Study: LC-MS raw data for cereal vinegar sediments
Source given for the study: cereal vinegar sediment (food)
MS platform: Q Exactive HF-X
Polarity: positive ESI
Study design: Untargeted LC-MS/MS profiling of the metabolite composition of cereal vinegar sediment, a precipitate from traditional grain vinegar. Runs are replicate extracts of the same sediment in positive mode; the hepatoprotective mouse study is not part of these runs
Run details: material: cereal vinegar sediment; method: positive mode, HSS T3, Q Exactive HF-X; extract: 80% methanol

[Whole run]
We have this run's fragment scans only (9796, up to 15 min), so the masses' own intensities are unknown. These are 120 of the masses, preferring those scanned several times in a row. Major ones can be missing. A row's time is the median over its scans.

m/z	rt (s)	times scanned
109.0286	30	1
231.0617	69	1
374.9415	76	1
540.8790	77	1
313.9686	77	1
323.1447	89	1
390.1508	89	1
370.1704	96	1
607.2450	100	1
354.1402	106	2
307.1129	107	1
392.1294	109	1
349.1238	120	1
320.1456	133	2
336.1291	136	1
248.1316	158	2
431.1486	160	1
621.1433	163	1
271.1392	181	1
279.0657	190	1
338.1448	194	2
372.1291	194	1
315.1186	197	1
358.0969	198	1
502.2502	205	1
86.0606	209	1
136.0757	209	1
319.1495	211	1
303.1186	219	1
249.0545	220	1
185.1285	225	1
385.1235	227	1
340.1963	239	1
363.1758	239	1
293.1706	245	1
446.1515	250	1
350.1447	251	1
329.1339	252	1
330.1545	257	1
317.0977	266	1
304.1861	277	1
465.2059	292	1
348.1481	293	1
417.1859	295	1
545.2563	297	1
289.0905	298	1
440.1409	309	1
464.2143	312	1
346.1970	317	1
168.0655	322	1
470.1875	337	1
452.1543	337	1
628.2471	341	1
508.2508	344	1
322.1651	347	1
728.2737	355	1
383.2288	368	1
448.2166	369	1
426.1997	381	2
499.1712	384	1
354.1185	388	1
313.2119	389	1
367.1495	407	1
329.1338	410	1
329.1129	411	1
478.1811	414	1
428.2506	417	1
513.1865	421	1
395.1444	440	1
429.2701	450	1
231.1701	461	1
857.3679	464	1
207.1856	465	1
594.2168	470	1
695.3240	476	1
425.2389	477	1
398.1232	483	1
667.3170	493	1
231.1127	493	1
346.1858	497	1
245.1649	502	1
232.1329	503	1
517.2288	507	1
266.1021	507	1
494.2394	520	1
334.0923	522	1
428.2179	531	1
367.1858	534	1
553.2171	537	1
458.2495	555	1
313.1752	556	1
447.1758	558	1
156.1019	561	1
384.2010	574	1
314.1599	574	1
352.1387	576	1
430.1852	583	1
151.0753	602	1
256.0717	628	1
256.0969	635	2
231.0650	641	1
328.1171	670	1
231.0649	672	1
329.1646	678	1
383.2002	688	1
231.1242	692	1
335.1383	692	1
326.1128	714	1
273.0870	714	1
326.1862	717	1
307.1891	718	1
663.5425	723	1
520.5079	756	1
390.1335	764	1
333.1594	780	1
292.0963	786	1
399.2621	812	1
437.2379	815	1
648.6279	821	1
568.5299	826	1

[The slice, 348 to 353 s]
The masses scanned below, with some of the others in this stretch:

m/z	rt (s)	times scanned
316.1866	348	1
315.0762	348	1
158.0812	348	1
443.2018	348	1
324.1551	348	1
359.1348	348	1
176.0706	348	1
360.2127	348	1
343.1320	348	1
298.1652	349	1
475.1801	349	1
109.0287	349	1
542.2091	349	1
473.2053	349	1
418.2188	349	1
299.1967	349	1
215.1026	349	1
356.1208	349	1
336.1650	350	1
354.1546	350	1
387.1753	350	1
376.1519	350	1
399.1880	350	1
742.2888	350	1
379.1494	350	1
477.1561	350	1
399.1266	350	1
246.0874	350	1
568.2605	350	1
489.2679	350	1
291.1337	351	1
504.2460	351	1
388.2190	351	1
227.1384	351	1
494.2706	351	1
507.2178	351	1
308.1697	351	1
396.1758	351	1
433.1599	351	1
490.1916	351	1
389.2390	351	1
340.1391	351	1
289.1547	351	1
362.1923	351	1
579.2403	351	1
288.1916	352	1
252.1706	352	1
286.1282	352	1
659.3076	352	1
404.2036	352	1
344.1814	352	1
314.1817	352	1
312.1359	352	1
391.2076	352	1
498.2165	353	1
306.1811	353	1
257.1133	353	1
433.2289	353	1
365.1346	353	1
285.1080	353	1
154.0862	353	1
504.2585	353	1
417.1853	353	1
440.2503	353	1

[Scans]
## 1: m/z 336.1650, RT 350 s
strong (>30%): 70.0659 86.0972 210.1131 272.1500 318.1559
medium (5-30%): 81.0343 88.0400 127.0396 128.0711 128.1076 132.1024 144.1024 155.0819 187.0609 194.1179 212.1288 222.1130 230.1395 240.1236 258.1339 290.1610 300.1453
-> Likely formula C14H25NO8 ([M+H]+, ion C14H26NO8+). Class: Carboxylic acids and derivatives.
Peak assignments:
- 70.0659: C4H8N+
- 81.0343: C5H5O+
- 86.0972: C5H12N+
- 88.0400: C3H6NO2+
- 127.0396: C6H7O3+
- 128.0711: C6H10NO2+
- 128.1076: C7H14NO+
- 132.1024: C6H14NO2+
- 144.1024: C7H14NO2+
- 187.0609: C8H11O5+
- 194.1179: C11H16NO2+
- 210.1131: C11H16NO3+
- 212.1288: C11H18NO3+
- 222.1130: C12H16NO3+
- 230.1395: C11H20NO4+
- 240.1236: C12H18NO4+
- 258.1339: C12H20NO5+ (loss of C2H6O3)
- 272.1500: C13H22NO5+ (loss of CH2O2 + H2O)
- 290.1610: C13H24NO6+ (loss of CH2O2)
- 300.1453: C14H22NO6+ (loss of 2 H2O)
- 318.1559: C14H24NO7+ (loss of H2O)

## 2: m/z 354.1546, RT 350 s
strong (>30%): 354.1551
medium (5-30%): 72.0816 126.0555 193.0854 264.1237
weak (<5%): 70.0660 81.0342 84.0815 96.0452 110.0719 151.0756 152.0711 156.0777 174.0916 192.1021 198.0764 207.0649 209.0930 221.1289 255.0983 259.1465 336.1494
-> Mass differences fit C6H10O5 to 192.1021, C6H12O6 to 174.0916, C8H13NO5 to 151.0756. Low-mass fragments fit 156.0777 C6H10N3O2+, 152.0711 C8H10NO2+, 126.0555 C6H8NO2+, 110.0719 C5H8N3+, 96.0452 C5H6NO+, 84.0815 C5H10N+, 81.0342 C5H5O+, 72.0816 C4H10N+, 70.0660 C4H8N+. Commonly read as 110.0719 (histidine immonium), 70.0660 (proline immonium), though other structures fit.

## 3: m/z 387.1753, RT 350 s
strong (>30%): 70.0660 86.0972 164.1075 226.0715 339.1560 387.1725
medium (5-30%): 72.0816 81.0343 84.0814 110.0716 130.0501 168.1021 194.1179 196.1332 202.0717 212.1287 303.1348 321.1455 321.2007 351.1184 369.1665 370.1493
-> Formula candidates: C17H27N2O8+, score 0.79; C16H24N6NaO4+, score 0.15. The first would be C17H26N2O8 as [M+H]+. Under C17H27N2O8+: peaks explained: 369.1665 C17H25N2O7+, 339.1560 C16H23N2O6+, 321.1455 C16H21N2O5+, 303.1348 C16H19N2O4+, 226.0715 C10H12NO5+, 212.1287 C11H18NO3+, 202.0717 C8H12NO5+, 196.1332 C11H18NO2+, 194.1179 C11H16NO2+, 168.1021 C9H14NO2+, 164.1075 C10H14NO+, 130.0501 C5H8NO3+, 86.0972 C5H12N+, 84.0814 C5H10N+, 81.0343 C5H5O+, 72.0816 C4H10N+, 70.0660 C4H8N+. Mass differences fit H2O to 369.1665.

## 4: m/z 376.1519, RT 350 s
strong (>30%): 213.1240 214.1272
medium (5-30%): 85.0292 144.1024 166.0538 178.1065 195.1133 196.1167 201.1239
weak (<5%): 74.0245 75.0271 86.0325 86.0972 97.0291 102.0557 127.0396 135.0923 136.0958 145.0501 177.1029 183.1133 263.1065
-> Low-mass fragments fit 144.1024 C7H14NO2+, 85.0292 C4H5O2+.

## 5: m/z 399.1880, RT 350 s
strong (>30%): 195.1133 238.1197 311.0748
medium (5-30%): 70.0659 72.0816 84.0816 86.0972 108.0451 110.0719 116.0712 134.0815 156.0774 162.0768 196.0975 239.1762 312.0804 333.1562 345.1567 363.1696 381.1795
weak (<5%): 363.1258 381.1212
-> Ion formula probably C17H27N4O7+. This ion alone may not settle the call.
Peak assignments:
- 70.0659: C4H8N+
- 72.0816: C4H10N+
- 84.0816: C5H10N+
- 86.0972: C5H12N+
- 108.0451: C6H6NO+
- 110.0719: C5H8N3+
- 116.0712: C5H10NO2+
- 134.0815: C5H12NO3+
- 156.0774: C6H10N3O2+
- 162.0768: C6H12NO4+
- 195.1133: C10H15N2O2+
- 196.0975: C10H14NO3+
- 238.1197: C11H16N3O3+
- 239.1762: C13H23N2O2+
- 333.1562: C16H21N4O4+
- 345.1567: C17H21N4O4+ (loss of 3 H2O)
- 381.1795: C17H25N4O6+ (loss of H2O)

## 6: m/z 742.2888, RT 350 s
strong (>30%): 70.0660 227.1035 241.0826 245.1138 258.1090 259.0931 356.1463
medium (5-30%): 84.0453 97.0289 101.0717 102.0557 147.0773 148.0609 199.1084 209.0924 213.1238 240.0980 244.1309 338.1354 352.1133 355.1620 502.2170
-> Low-mass fragments fit 147.0773 C5H11N2O3+, 102.0557 C4H8NO2+, 101.0717 C4H9N2O+, 97.0289 C5H5O2+, 84.0453 C4H6NO+, 70.0660 C4H8N+. Commonly read as 84.0453 (glutamate or glutamine fragment), 70.0660 (proline immonium), though other structures fit.

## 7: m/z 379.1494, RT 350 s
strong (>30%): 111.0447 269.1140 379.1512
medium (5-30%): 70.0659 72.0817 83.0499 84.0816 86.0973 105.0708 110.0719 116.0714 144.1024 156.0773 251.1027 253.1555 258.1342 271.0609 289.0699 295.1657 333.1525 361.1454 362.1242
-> Ion formula probably C16H24N2NaO7+.
Peak assignments:
- 70.0659: C4H8N+
- 72.0817: C4H10N+
- 83.0499: C5H7O+
- 84.0816: C5H10N+
- 86.0973: C5H12N+
- 105.0708: C8H9+
- 111.0447: C6H7O2+
- 116.0714: C5H10NO2+
- 144.1024: C7H14NO2+
- 253.1555: C13H21N2O3+
- 258.1342: C12H20NO5+
- 269.1140: C12H17N2O5+
- 289.0699: C13H14NaO6+ (loss of C3H10N2O)
- 295.1657: C15H23N2O4+ (loss of CHNaO3)
- 379.1512: C16H24N2NaO7+ precursor

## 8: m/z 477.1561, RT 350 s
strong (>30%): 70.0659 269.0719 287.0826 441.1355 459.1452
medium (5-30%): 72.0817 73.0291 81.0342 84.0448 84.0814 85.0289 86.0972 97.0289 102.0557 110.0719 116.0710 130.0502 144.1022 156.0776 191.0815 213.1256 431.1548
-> Formula only (level 4): C18H18F2N10O4, [M+H]+.
Peak assignments:
- 70.0659: C4H8N+
- 72.0817: C4H10N+
- 73.0291: C3H5O2+
- 84.0448: C4H6NO+
- 84.0814: C5H10N+
- 85.0289: C4H5O2+
- 86.0972: C5H12N+
- 97.0289: C5H5O2+
- 102.0557: C4H8NO2+
- 110.0719: C5H8N3+
- 116.0710: C5H10NO2+
- 130.0502: C5H8NO3+
- 144.1022: C7H14NO2+
- 156.0776: C6H10N3O2+
- 269.0719: C8H7F2N8O+
- 287.0826: C8H9F2N8O2+
- 441.1355: C18H15F2N10O2+ (loss of 2 H2O)
- 459.1452: C18H17F2N10O3+ (loss of H2O)

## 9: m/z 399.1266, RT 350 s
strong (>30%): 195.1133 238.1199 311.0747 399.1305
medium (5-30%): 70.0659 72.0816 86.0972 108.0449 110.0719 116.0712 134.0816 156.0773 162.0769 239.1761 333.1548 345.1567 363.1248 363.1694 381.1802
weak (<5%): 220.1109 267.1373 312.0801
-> Formula candidates: C14H19N6O8+, score 0.09. Low-mass fragments fit 162.0769 C6H12NO4+, 156.0773 C6H10N3O2+, 134.0816 C5H12NO3+, 116.0712 C5H10NO2+, 110.0719 C5H8N3+, 108.0449 C6H6NO+, 86.0972 C5H12N+, 72.0816 C4H10N+, 70.0659 C4H8N+. Commonly read as 70.0659 (proline immonium), though other structures fit.

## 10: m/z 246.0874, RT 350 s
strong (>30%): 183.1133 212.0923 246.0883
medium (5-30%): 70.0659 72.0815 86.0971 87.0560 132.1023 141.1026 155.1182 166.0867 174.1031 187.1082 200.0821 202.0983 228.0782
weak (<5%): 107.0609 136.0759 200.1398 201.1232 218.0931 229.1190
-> Mass differences fit CO2 to 202.0983, CH2O2 to 200.0821. Low-mass fragments fit 174.1031 C10H12N3+, 132.1023 C6H14NO2+, 87.0560 C3H7N2O+, 72.0815 C4H10N+, 70.0659 C4H8N+.

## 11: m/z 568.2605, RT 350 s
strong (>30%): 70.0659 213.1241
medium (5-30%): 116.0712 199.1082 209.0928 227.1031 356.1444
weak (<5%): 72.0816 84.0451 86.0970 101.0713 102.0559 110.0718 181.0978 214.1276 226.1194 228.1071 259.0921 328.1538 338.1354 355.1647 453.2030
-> Likely formula C25H37N5O10 ([M+H]+, ion C25H38N5O10+).
Peak assignments:
- 70.0659: C4H8N+
- 110.0718: C5H8N3+
- 116.0712: C5H10NO2+
- 199.1082: C9H15N2O3+
- 209.0928: C10H13N2O3+
- 213.1241: C10H17N2O3+
- 227.1031: C10H15N2O4+

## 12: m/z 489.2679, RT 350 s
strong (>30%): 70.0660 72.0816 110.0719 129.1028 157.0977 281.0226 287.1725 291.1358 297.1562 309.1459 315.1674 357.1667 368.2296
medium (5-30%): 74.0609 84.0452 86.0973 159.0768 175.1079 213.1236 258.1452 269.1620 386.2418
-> Ion formula probably C20H37N6O8+. This spectrum alone may not be enough to confirm it.
Structure candidates for C20H36N6O8 [M+H]+, most likely first:
- CC(C)C(NC(=O)C(CC(=O)O)NC(=O)C(CCCCN)NC(=O)C(N)CCC(N)=O)C(=O)O (in silico) 0.11
- something else 0.89
Peak assignments:
- 70.0660: C4H8N+
- 72.0816: C4H10N+
- 74.0609: C3H8NO+
- 84.0452: C4H6NO+
- 86.0973: C5H12N+
- 110.0719: C5H8N3+
- 129.1028: C6H13N2O+
- 157.0977: C7H13N2O2+
- 159.0768: C6H11N2O3+
- 175.1079: C7H15N2O3+
- 213.1236: C10H17N2O3+
- 258.1452: C11H20N3O4+
- 269.1620: C12H21N4O3+
- 287.1725: C12H23N4O4+
- 309.1459: C15H21N2O5+
- 315.1674: C13H23N4O5+
- 357.1667: C16H25N2O7+
- 386.2418: C17H32N5O5+

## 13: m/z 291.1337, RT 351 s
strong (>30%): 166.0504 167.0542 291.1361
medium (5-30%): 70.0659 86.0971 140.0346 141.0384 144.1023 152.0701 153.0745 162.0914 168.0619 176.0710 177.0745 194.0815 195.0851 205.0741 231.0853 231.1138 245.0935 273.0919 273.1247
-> Composition C15H19N2O4+; not identified further. This ion alone may not settle the call.

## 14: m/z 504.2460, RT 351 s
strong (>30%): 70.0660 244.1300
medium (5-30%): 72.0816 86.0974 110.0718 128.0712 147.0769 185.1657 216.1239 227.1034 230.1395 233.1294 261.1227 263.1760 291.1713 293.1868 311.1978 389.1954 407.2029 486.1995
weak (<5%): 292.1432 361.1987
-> Likely formula C24H33N5O7 ([M+H]+, ion C24H34N5O7+). Class: Polypeptides.
Structure candidates for C24H33N5O7 [M+H]+, most likely first:
- NC(=O)CCC(NC(=O)C1CCCN1C(=O)C(Cc1ccc(O)cc1)NC(=O)C1CCCN1)C(=O)O (in silico) 0.10
- something else 0.90
Peak assignments:
- 70.0660: C4H8N+
- 72.0816: C4H10N+
- 86.0974: C5H12N+
- 110.0718: C5H8N3+
- 128.0712: C6H10NO2+
- 147.0769: C5H11N2O3+
- 185.1657: C10H21N2O+
- 216.1239: C10H18NO4+
- 227.1034: C10H15N2O4+
- 230.1395: C11H20NO4+
- 233.1294: C13H17N2O2+
- 244.1300: C10H18N3O4+
- 263.1760: C15H23N2O2+
- 291.1713: C16H23N2O3+
- 293.1868: C16H25N2O3+
- 311.1978: C16H27N2O4+
- 361.1987: C16H29N2O7+

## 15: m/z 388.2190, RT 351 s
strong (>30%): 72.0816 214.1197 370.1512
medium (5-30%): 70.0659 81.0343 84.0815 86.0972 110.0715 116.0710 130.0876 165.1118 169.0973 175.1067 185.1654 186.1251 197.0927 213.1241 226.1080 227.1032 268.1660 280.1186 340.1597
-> Low-mass fragments fit 116.0710 C5H10NO2+, 110.0715 C5H8N3+, 86.0972 C5H12N+, 84.0815 C5H10N+, 81.0343 C5H5O+, 72.0816 C4H10N+, 70.0659 C4H8N+. Commonly read as 86.0972 (leucine or isoleucine immonium), 70.0659 (proline immonium), though other structures fit.

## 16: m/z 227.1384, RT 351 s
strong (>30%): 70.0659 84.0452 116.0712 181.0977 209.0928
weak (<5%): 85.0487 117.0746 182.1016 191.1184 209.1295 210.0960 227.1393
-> Likely formula C11H18N2O3 ([M+H]+, ion C11H19N2O3+). Class: Carboxylic acids and derivatives.
Peak assignments:
- 70.0659: C4H8N+
- 84.0452: C4H6NO+
- 116.0712: C5H10NO2+
- 181.0977: C9H13N2O2+ (loss of C2H6O)
- 227.1393: C11H19N2O3+ precursor

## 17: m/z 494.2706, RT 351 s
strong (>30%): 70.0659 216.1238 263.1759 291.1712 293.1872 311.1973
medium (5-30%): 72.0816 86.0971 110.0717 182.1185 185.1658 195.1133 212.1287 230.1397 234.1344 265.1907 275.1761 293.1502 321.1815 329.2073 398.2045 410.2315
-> Low-mass fragments fit 110.0717 C5H8N3+, 86.0971 C5H12N+, 72.0816 C4H10N+, 70.0659 C4H8N+. Commonly read as 110.0717 (histidine immonium), 86.0971 (leucine or isoleucine immonium), 70.0659 (proline immonium), though other structures fit.

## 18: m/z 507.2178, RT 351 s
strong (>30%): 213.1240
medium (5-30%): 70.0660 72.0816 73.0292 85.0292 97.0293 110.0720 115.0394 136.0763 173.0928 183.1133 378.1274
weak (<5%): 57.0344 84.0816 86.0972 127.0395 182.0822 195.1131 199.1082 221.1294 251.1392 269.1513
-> Likely formula C21H34N2O12 ([M+H]+, ion C21H35N2O12+).
Peak assignments:
- 57.0344: C3H5O+
- 70.0660: C4H8N+
- 72.0816: C4H10N+
- 73.0292: C3H5O2+
- 85.0292: C4H5O2+
- 97.0293: C5H5O2+
- 115.0394: C5H7O3+
- 127.0395: C6H7O3+
- 136.0763: C8H10NO+
- 173.0928: C7H13N2O3+
- 182.0822: C9H12NO3+
- 183.1133: C9H15N2O2+
- 195.1131: C10H15N2O2+
- 199.1082: C9H15N2O3+
- 213.1240: C10H17N2O3+
- 221.1294: C12H17N2O2+
- 251.1392: C13H19N2O3+

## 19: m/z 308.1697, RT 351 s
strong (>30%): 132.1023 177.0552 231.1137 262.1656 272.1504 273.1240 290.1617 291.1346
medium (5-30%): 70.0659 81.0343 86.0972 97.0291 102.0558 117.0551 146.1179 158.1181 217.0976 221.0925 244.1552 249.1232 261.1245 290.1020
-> Mass differences fit H2O to 290.1617, 2 H2O to 272.1504, CH2O2 to 262.1656, CH2O2 + H2O to 244.1552. Low-mass fragments fit 158.1181 C8H16NO2+, 146.1179 C7H16NO2+, 132.1023 C6H14NO2+, 117.0551 C5H9O3+, 102.0558 C4H8NO2+, 97.0291 C5H5O2+, 86.0972 C5H12N+, 81.0343 C5H5O+, 70.0659 C4H8N+. Commonly read as 86.0972 (leucine or isoleucine immonium), 70.0659 (proline immonium), though other structures fit.

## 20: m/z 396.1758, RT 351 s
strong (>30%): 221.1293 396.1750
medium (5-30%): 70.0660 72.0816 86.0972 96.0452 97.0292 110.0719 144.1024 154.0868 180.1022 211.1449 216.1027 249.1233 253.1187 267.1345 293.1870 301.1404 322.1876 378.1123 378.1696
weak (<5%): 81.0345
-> Formula candidates: C18H26N3O7+, score 0.21. Mass differences fit C5H7NO3 to 267.1345. Low-mass fragments fit 154.0868 C8H12NO2+, 144.1024 C7H14NO2+, 110.0719 C5H8N3+, 97.0292 C5H5O2+, 96.0452 C5H6NO+, 86.0972 C5H12N+, 81.0345 C5H5O+, 72.0816 C4H10N+, 70.0660 C4H8N+. Commonly read as 110.0719 (histidine immonium), 86.0972 (leucine or isoleucine immonium), 70.0660 (proline immonium), though other structures fit.

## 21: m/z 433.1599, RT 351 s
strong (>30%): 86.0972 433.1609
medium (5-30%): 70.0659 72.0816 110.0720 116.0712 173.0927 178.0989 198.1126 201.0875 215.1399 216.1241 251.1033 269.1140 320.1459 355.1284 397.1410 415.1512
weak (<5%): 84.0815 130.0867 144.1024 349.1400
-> Formula C21H24N2O8 ([M+H]+), rings plus double bonds: 11. No structure assigned.
Peak assignments:
- 70.0659: C4H8N+
- 72.0816: C4H10N+
- 84.0815: C5H10N+
- 86.0972: C5H12N+
- 116.0712: C5H10NO2+
- 130.0867: C6H12NO2+
- 144.1024: C7H14NO2+
- 173.0927: C7H13N2O3+
- 178.0989: C11H14O2+•
- 198.1126: C10H16NO3+
- 201.0875: C8H13N2O4+
- 215.1399: C10H19N2O3+
- 216.1241: C10H18NO4+
- 251.1033: C12H15N2O4+
- 269.1140: C12H17N2O5+
- 349.1400: C17H21N2O6+ (loss of C4H4O2)
- 355.1284: C16H21NO8+•
- 397.1410: C21H21N2O6+ (loss of 2 H2O)
- 415.1512: C21H23N2O7+ (loss of H2O)
- 433.1609: C21H25N2O8+ precursor

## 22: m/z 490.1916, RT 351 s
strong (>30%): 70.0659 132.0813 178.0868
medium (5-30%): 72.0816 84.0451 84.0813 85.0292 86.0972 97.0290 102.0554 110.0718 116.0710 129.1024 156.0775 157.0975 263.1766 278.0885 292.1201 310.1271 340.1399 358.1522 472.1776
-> Likely formula C21H31NO12 ([M+H]+, ion C21H32NO12+).
Peak assignments:
- 70.0659: C4H8N+
- 72.0816: C4H10N+
- 84.0451: C4H6NO+
- 84.0813: C5H10N+
- 85.0292: C4H5O2+
- 86.0972: C5H12N+
- 97.0290: C5H5O2+
- 102.0554: C4H8NO2+
- 116.0710: C5H10NO2+
- 132.0813: C9H10N+
- 178.0868: C10H12NO2+
- 278.0885: C10H16NO8+
- 292.1201: C15H18NO5+
- 340.1399: C16H22NO7+
- 358.1522: C16H24NO8+

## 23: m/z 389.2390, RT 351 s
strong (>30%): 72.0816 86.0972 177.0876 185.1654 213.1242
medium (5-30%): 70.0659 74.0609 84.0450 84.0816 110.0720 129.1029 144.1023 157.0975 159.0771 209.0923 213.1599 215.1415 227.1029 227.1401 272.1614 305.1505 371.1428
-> Likely formula C17H32N4O6 ([M+H]+, ion C17H33N4O6+). Class: Polypeptides.
Peak assignments:
- 70.0659: C4H8N+
- 72.0816: C4H10N+
- 74.0609: C3H8NO+
- 84.0450: C4H6NO+
- 84.0816: C5H10N+
- 86.0972: C5H12N+
- 110.0720: C5H8N3+
- 129.1029: C6H13N2O+
- 144.1023: C7H14NO2+
- 157.0975: C7H13N2O2+
- 159.0771: C6H11N2O3+
- 177.0876: C6H13N2O4+
- 185.1654: C10H21N2O+
- 209.0923: C10H13N2O3+
- 213.1242: C10H17N2O3+
- 213.1599: C11H21N2O2+
- 227.1029: C10H15N2O4+
- 227.1401: C11H19N2O3+
- 272.1614: C12H22N3O4+

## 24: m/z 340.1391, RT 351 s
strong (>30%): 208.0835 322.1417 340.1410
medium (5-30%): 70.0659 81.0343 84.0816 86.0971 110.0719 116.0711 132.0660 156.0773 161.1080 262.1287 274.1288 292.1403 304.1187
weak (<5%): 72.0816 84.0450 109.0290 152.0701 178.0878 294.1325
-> Composition C16H22NO7+; not identified further. This scan alone may not settle the call.

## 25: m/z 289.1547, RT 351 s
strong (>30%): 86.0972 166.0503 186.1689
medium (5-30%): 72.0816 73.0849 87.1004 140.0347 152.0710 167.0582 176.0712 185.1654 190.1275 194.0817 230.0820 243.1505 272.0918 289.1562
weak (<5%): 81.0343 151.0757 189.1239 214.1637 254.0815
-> Likely formula C16H20N2O3 ([M+H]+, ion C16H21N2O3+).
Peak assignments:
- 72.0816: C4H10N+
- 86.0972: C5H12N+
- 140.0347: C6H6NO3+
- 152.0710: C8H10NO2+
- 166.0503: C8H8NO3+
- 167.0582: C8H9NO3+•
- 176.0712: C10H10NO2+
- 189.1239: C8H17N2O3+
- 194.0817: C10H12NO3+ (loss of C6H9N)
- 230.0820: C13H12NO3+ (loss of C3H9N)
- 243.1505: C15H19N2O+ (loss of CH2O2)
- 289.1562: C16H21N2O3+ precursor

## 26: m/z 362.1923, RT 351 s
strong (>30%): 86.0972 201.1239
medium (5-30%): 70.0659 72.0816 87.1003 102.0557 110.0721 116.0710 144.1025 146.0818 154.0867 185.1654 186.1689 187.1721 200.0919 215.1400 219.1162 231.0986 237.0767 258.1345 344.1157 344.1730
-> Likely formula C15H27N3O7 ([M+H]+, ion C15H28N3O7+).
Peak assignments:
- 70.0659: C4H8N+
- 72.0816: C4H10N+
- 86.0972: C5H12N+
- 102.0557: C4H8NO2+
- 110.0721: C5H8N3+
- 116.0710: C5H10NO2+
- 144.1025: C7H14NO2+
- 146.0818: C6H12NO3+
- 154.0867: C8H12NO2+
- 185.1654: C10H21N2O+
- 200.0919: C9H14NO4+
- 201.1239: C9H17N2O3+
- 215.1400: C10H19N2O3+
- 231.0986: C9H15N2O5+
- 237.0767: C12H13O5+
- 258.1345: C12H20NO5+

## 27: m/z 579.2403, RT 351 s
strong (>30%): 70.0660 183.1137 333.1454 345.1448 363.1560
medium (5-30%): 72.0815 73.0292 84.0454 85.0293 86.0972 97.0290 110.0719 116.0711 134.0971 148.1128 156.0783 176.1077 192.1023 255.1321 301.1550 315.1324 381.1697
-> Low-mass fragments fit 148.1128 C10H14N+, 134.0971 C9H12N+, 116.0711 C5H10NO2+, 110.0719 C5H8N3+, 97.0290 C5H5O2+, 86.0972 C5H12N+, 85.0293 C4H5O2+, 84.0454 C4H6NO+, 73.0292 C3H5O2+, 72.0815 C4H10N+, 70.0660 C4H8N+. Commonly read as 110.0719 (histidine immonium), 70.0660 (proline immonium), though other structures fit.

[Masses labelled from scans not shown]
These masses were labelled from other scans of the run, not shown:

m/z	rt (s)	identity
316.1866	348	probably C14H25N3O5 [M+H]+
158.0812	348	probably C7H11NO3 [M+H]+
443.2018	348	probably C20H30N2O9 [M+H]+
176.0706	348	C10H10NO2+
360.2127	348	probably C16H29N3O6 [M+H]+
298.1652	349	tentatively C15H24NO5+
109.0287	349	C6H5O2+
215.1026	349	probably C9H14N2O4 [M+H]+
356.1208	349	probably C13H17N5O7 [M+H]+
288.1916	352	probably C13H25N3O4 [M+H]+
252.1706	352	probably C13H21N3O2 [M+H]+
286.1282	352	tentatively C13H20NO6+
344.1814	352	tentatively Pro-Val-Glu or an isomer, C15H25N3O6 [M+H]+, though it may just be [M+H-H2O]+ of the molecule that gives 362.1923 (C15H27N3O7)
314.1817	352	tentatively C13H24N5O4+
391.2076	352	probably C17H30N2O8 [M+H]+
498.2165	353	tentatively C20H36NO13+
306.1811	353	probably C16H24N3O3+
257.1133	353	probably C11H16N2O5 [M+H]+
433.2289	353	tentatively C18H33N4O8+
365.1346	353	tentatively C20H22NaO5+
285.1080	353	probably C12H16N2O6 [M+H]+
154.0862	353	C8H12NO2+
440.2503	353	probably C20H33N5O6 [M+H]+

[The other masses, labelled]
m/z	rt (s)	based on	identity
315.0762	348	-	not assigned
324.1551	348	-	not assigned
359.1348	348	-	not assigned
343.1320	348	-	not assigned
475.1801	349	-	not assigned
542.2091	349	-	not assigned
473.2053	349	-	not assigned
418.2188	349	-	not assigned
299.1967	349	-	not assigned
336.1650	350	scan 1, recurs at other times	probably C14H25NO8 [M+H]+ (perhaps background, or a peak's tail)
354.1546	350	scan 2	not assigned
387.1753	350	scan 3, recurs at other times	not assigned (perhaps background, or a peak's tail)
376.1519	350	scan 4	not assigned
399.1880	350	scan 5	tentatively C17H27N4O7+
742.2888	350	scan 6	not assigned
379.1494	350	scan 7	tentatively C16H24N2NaO7+
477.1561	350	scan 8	probably C18H18F2N10O4 [M+H]+
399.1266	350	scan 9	not assigned
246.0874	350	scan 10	not assigned
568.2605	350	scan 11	probably C25H37N5O10 [M+H]+
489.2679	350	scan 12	tentatively C20H37N6O8+
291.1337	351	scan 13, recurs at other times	probably C15H19N2O4+ (perhaps background, or a peak's tail)
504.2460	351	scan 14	probably C24H33N5O7 [M+H]+
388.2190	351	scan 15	not assigned
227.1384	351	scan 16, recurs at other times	probably C11H18N2O3 [M+H]+ (perhaps background, or a peak's tail)
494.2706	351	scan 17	not assigned
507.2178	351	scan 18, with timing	probably [M+NH4]+ of the molecule that gives 490.1916 (C21H31NO12)
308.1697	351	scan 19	not assigned
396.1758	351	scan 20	not assigned
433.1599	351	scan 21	probably C21H24N2O8 [M+H]+
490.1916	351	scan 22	probably C21H31NO12 [M+H]+
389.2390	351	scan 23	probably C17H32N4O6 [M+H]+
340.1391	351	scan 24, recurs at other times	probably C16H22NO7+ (perhaps background, or a peak's tail)
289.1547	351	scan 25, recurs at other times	probably C16H20N2O3 [M+H]+ (perhaps background, or a peak's tail)
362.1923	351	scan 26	probably C15H27N3O7 [M+H]+
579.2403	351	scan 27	not assigned
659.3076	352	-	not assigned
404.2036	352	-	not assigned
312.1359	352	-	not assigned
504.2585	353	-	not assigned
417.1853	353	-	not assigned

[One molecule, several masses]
- At 351 s, 2 masses probably come from one molecule, C21H31NO12: 490.1916 [M+H]+ and 507.2178 [M+NH4]+.